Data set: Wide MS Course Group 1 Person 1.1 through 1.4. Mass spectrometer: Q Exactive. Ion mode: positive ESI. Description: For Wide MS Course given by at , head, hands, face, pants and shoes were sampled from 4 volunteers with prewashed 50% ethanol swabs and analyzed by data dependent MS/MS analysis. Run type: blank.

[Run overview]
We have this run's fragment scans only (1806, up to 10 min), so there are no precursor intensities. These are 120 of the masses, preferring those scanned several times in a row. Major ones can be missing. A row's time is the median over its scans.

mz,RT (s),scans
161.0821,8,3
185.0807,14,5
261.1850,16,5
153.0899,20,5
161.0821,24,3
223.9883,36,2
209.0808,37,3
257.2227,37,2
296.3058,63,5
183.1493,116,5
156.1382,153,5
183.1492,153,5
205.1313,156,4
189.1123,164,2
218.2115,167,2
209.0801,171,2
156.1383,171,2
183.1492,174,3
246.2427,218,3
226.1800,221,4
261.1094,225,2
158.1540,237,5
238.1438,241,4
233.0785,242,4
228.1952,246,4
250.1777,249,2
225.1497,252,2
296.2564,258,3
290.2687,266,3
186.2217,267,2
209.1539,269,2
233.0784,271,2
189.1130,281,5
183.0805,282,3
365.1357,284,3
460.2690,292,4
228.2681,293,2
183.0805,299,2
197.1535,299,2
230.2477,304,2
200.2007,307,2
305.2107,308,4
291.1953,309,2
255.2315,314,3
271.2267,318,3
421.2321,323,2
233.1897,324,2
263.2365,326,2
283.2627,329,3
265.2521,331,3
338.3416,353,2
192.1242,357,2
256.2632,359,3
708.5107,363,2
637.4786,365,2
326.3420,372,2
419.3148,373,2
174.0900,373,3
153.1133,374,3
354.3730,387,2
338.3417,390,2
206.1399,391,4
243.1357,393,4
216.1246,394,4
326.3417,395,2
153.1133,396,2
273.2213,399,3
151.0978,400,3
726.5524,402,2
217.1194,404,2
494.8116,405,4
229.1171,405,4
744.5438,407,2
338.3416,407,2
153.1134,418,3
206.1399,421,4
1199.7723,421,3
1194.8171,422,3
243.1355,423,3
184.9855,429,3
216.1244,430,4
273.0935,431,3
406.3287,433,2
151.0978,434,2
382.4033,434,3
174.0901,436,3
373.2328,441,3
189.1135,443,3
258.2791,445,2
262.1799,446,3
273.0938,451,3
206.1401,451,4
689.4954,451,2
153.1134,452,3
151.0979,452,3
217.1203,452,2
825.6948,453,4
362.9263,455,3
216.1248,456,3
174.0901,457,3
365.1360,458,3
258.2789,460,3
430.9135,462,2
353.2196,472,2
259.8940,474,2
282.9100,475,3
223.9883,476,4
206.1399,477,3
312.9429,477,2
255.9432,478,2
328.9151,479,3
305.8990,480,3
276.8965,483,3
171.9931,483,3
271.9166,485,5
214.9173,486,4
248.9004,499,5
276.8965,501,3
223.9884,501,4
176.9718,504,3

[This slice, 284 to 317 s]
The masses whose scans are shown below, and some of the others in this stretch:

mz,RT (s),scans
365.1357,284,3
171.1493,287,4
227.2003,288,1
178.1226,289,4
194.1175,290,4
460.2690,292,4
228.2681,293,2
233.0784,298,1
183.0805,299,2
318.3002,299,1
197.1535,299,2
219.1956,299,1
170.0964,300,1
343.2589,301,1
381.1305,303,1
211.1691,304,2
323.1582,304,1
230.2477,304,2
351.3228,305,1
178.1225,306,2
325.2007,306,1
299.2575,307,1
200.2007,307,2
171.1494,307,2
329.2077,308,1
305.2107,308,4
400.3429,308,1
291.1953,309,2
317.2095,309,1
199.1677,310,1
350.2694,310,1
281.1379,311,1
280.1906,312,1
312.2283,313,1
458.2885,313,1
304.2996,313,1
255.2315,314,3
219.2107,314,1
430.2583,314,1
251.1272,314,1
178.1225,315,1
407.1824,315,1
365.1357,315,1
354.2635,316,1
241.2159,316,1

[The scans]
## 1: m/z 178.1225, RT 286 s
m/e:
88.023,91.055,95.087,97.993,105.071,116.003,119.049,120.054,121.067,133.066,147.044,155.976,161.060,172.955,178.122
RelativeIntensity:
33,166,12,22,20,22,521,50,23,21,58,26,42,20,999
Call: Composition C11H16NO+; not identified further.
Assigned peaks: 178.122 = precursor; 119.049 = C8H7O+; 91.055 = C7H7+

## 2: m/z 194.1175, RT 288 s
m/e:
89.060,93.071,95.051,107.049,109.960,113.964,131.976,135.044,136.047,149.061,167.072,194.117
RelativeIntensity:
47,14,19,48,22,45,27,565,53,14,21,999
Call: Composition C11H16NO2+; not identified further.
Assigned peaks: 194.117 = precursor; 135.044 = C8H7O2+; 107.049 = C7H7O+

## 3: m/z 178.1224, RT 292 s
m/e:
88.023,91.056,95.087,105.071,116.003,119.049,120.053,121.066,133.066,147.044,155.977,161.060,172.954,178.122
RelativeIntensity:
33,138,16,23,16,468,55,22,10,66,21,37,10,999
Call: Composition C11H16NO+; not identified further.
Assigned peaks: 178.122 = precursor; 119.049 = C8H7O+

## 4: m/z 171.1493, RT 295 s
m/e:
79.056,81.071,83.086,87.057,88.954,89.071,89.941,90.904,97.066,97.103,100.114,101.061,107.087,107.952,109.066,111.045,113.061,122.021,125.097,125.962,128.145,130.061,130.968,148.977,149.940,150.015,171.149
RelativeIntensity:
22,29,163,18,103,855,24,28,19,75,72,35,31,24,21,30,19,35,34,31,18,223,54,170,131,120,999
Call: Likely formula C9H18N2O ([M+H]+, ion C9H19N2O+).
Structure candidates for C9H18N2O [M+H]+, most likely first: 1-Cyclohexyl-3-ethylurea, CCNC(=O)NC1CCCCC1 (0.13); other (0.87)
Assigned peaks: 171.149 = precursor; 89.071 = C3H9N2O+; 83.086 = C6H11+

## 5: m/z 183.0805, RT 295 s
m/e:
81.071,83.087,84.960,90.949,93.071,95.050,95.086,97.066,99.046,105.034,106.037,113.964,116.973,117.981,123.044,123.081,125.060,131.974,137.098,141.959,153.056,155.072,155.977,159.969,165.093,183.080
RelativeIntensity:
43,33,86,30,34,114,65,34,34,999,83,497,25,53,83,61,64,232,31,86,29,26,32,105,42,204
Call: C13H10O, seen as [M+H]+; assigned to Benzophenone, O=C(c1ccccc1)c1ccccc1.
Structure candidates for C13H10O [M+H]+, most likely first: Benzophenone, O=C(c1ccccc1)c1ccccc1 (0.95); other (0.05)
Assigned peaks: 183.080 = precursor; 105.034 = C7H5O+ benzoyl; 95.050 = C6H7O+

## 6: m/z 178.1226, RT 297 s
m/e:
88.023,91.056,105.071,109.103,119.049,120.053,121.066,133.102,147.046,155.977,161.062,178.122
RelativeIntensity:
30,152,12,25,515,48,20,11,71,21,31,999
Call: Composition C11H16NO+; not identified further.
Assigned peaks: 178.122 = precursor; 119.049 = C8H7O+

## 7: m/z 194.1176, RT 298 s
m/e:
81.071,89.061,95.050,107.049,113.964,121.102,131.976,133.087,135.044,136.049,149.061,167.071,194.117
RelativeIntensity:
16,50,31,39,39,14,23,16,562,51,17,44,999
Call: Composition C11H16NO2+; not identified further.
Assigned peaks: 194.117 = precursor; 135.044 = C8H7O2+; 107.049 = C7H7O+; 95.050 = C6H7O+

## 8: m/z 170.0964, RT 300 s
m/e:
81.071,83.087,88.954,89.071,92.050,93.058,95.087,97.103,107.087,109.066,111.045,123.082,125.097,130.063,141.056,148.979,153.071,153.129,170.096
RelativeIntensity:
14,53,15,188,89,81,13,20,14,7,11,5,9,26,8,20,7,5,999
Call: Composition C12H12N+; not identified further.

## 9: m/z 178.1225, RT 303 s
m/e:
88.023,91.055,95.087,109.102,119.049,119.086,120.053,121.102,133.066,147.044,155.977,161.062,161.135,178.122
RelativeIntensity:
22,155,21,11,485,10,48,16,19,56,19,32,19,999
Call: Composition C11H16NO+; not identified further.
Assigned peaks: 178.122 = precursor; 119.049 = C8H7O+; 95.087 = C7H11+; 91.055 = C7H7+

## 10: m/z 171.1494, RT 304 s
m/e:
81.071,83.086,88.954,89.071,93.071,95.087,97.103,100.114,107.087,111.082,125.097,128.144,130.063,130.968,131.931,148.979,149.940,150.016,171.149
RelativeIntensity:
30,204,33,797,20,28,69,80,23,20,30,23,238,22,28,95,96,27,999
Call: Likely formula C9H18N2O ([M+H]+, ion C9H19N2O+).
Structure candidates for C9H18N2O [M+H]+, most likely first: 1-Cyclohexyl-3-ethylurea, CCNC(=O)NC1CCCCC1 (0.13); other (0.87)
Assigned peaks: 171.149 = precursor; 89.071 = C3H9N2O+; 83.086 = C6H11+

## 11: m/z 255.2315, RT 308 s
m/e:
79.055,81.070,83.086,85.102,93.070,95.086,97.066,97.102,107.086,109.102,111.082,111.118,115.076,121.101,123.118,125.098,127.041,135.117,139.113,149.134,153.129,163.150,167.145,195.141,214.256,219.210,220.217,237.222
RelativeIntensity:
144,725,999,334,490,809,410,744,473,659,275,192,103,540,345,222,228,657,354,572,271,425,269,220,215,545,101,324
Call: Composition C16H31O2+; not identified further.
Assigned peaks: 237.222 = C16H29O+; 219.210 = C16H27+; 135.117 = C10H15+; 121.101 = C9H13+; 115.076 = C6H11O2+; 109.102 = C8H13+; 107.086 = C8H11+; 97.102 = C7H13+; 95.086 = C7H11+; 93.070 = C7H9+; 85.102 = C6H13+; 83.086 = C6H11+; 81.070 = C6H9+; 79.055 = C6H7+

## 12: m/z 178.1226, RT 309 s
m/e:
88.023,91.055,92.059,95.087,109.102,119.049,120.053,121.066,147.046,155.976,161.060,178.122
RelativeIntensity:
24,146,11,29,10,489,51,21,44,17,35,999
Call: Composition C11H16NO+; not identified further.
Assigned peaks: 178.122 = precursor; 119.049 = C8H7O+; 91.055 = C7H7+

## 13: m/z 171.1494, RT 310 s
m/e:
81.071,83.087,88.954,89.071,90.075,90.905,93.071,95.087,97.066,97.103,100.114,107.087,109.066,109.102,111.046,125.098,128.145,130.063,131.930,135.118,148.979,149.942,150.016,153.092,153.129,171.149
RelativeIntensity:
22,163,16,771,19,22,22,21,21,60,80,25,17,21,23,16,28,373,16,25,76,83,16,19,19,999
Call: Likely formula C9H18N2O ([M+H]+, ion C9H19N2O+).
Structure candidates for C9H18N2O [M+H]+, most likely first: 1-Cyclohexyl-3-ethylurea, CCNC(=O)NC1CCCCC1 (0.13); other (0.87)
Assigned peaks: 171.149 = precursor; 89.071 = C3H9N2O+

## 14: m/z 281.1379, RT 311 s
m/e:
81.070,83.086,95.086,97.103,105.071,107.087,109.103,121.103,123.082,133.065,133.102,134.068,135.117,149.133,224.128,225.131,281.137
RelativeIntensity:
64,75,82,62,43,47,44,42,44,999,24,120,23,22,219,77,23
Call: Ion formula probably C15H21O5+. The call may need more than this one scan.
Assigned peaks: 281.137 = precursor; 133.065 = C9H9O+; 95.086 = C7H11+; 83.086 = C6H11+; 81.070 = C6H9+

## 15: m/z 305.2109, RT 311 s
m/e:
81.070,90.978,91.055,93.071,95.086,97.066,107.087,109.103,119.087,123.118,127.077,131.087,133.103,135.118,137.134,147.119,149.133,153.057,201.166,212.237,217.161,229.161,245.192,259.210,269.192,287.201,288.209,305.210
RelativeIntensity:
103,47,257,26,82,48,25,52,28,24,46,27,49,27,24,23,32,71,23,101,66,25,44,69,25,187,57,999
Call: Composition C19H29O3+; not identified further.
Assigned peaks: 305.210 = precursor; 288.209 = C19H28O2+•; 287.201 = C19H27O2+; 149.133 = C11H17+; 137.134 = C10H17+; 135.118 = C10H15+; 123.118 = C9H15+; 119.087 = C9H11+; 95.086 = C7H11+; 91.055 = C7H7+; 81.070 = C6H9+

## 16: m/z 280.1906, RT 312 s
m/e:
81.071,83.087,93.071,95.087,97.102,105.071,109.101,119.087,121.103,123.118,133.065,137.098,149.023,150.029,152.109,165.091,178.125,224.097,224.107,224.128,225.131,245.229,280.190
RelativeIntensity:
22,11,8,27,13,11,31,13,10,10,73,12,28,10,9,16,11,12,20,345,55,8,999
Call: Composition C16H26NO3+; not identified further. A better scan would help confirm this.
Assigned peaks: 280.190 = precursor; 224.128 = C12H18NO3+; 165.091 = C10H13O2+; 149.023 = C8H5O3+; 133.065 = C9H9O+; 109.101 = C8H13+

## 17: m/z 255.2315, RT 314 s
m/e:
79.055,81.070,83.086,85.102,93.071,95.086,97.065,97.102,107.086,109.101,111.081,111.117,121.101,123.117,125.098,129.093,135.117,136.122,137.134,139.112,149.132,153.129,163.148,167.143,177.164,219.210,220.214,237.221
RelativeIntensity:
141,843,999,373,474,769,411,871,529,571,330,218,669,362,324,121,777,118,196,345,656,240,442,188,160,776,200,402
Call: Composition C16H31O2+; not identified further.
Assigned peaks: 237.221 = C16H29O+; 219.210 = C16H27+; 177.164 = C13H21+; 167.143 = C11H19O+; 139.112 = C9H15O+; 135.117 = C10H15+; 123.117 = C9H15+; 121.101 = C9H13+; 111.117 = C8H15+; 111.081 = C7H11O+; 109.101 = C8H13+; 107.086 = C8H11+; 97.102 = C7H13+; 97.065 = C6H9O+; 95.086 = C7H11+; 85.102 = C6H13+; 83.086 = C6H11+; 81.070 = C6H9+; 79.055 = C6H7+

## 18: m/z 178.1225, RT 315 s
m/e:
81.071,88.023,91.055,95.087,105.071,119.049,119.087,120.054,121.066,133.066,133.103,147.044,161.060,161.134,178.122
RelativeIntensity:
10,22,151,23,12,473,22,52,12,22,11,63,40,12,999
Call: Composition C11H16NO+; not identified further.
Assigned peaks: 178.122 = precursor; 119.049 = C8H7O+; 95.087 = C7H11+; 91.055 = C7H7+

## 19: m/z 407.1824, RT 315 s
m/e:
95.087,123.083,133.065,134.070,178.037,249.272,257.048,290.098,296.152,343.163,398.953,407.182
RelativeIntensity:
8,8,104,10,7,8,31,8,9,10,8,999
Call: No confident match or formula.

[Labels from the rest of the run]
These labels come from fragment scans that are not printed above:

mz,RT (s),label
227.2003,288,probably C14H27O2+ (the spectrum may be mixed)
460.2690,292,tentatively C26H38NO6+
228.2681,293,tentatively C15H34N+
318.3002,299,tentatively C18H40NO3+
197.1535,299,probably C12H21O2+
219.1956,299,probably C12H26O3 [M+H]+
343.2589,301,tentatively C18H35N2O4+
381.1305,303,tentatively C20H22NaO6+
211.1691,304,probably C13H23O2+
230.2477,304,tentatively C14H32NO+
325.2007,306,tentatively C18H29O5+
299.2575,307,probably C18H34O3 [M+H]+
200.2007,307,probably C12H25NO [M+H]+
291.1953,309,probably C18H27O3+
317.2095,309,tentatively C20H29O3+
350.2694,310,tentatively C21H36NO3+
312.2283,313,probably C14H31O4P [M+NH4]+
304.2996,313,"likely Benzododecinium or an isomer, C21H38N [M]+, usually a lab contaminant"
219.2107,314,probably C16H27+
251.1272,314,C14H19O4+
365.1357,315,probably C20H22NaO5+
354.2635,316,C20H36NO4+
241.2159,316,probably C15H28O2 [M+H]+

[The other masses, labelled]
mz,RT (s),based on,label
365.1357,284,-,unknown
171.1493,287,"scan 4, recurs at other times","probably C9H18N2O [M+H]+ (perhaps background, or a peak's tail)"
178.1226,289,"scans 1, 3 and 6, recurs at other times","C11H16NO+ (perhaps background, or a peak's tail)"
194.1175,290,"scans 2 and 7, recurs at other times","C11H16NO2+ (perhaps background, or a peak's tail)"
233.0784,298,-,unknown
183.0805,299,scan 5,"Benzophenone, C13H10O [M+H]+, usually a lab contaminant"
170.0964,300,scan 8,probably C12H12N+
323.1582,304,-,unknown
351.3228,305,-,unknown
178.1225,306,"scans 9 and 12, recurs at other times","C11H16NO+ (perhaps background, or a peak's tail)"
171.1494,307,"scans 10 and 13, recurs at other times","probably C9H18N2O [M+H]+ (perhaps background, or a peak's tail)"
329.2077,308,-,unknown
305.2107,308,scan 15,C19H29O3+
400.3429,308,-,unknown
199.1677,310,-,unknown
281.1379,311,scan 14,tentatively C15H21O5+
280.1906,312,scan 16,probably C16H26NO3+
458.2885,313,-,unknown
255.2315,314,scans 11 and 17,C16H31O2+
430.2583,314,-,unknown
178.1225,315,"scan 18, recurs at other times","C11H16NO+ (perhaps background, or a peak's tail)"
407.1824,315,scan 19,unknown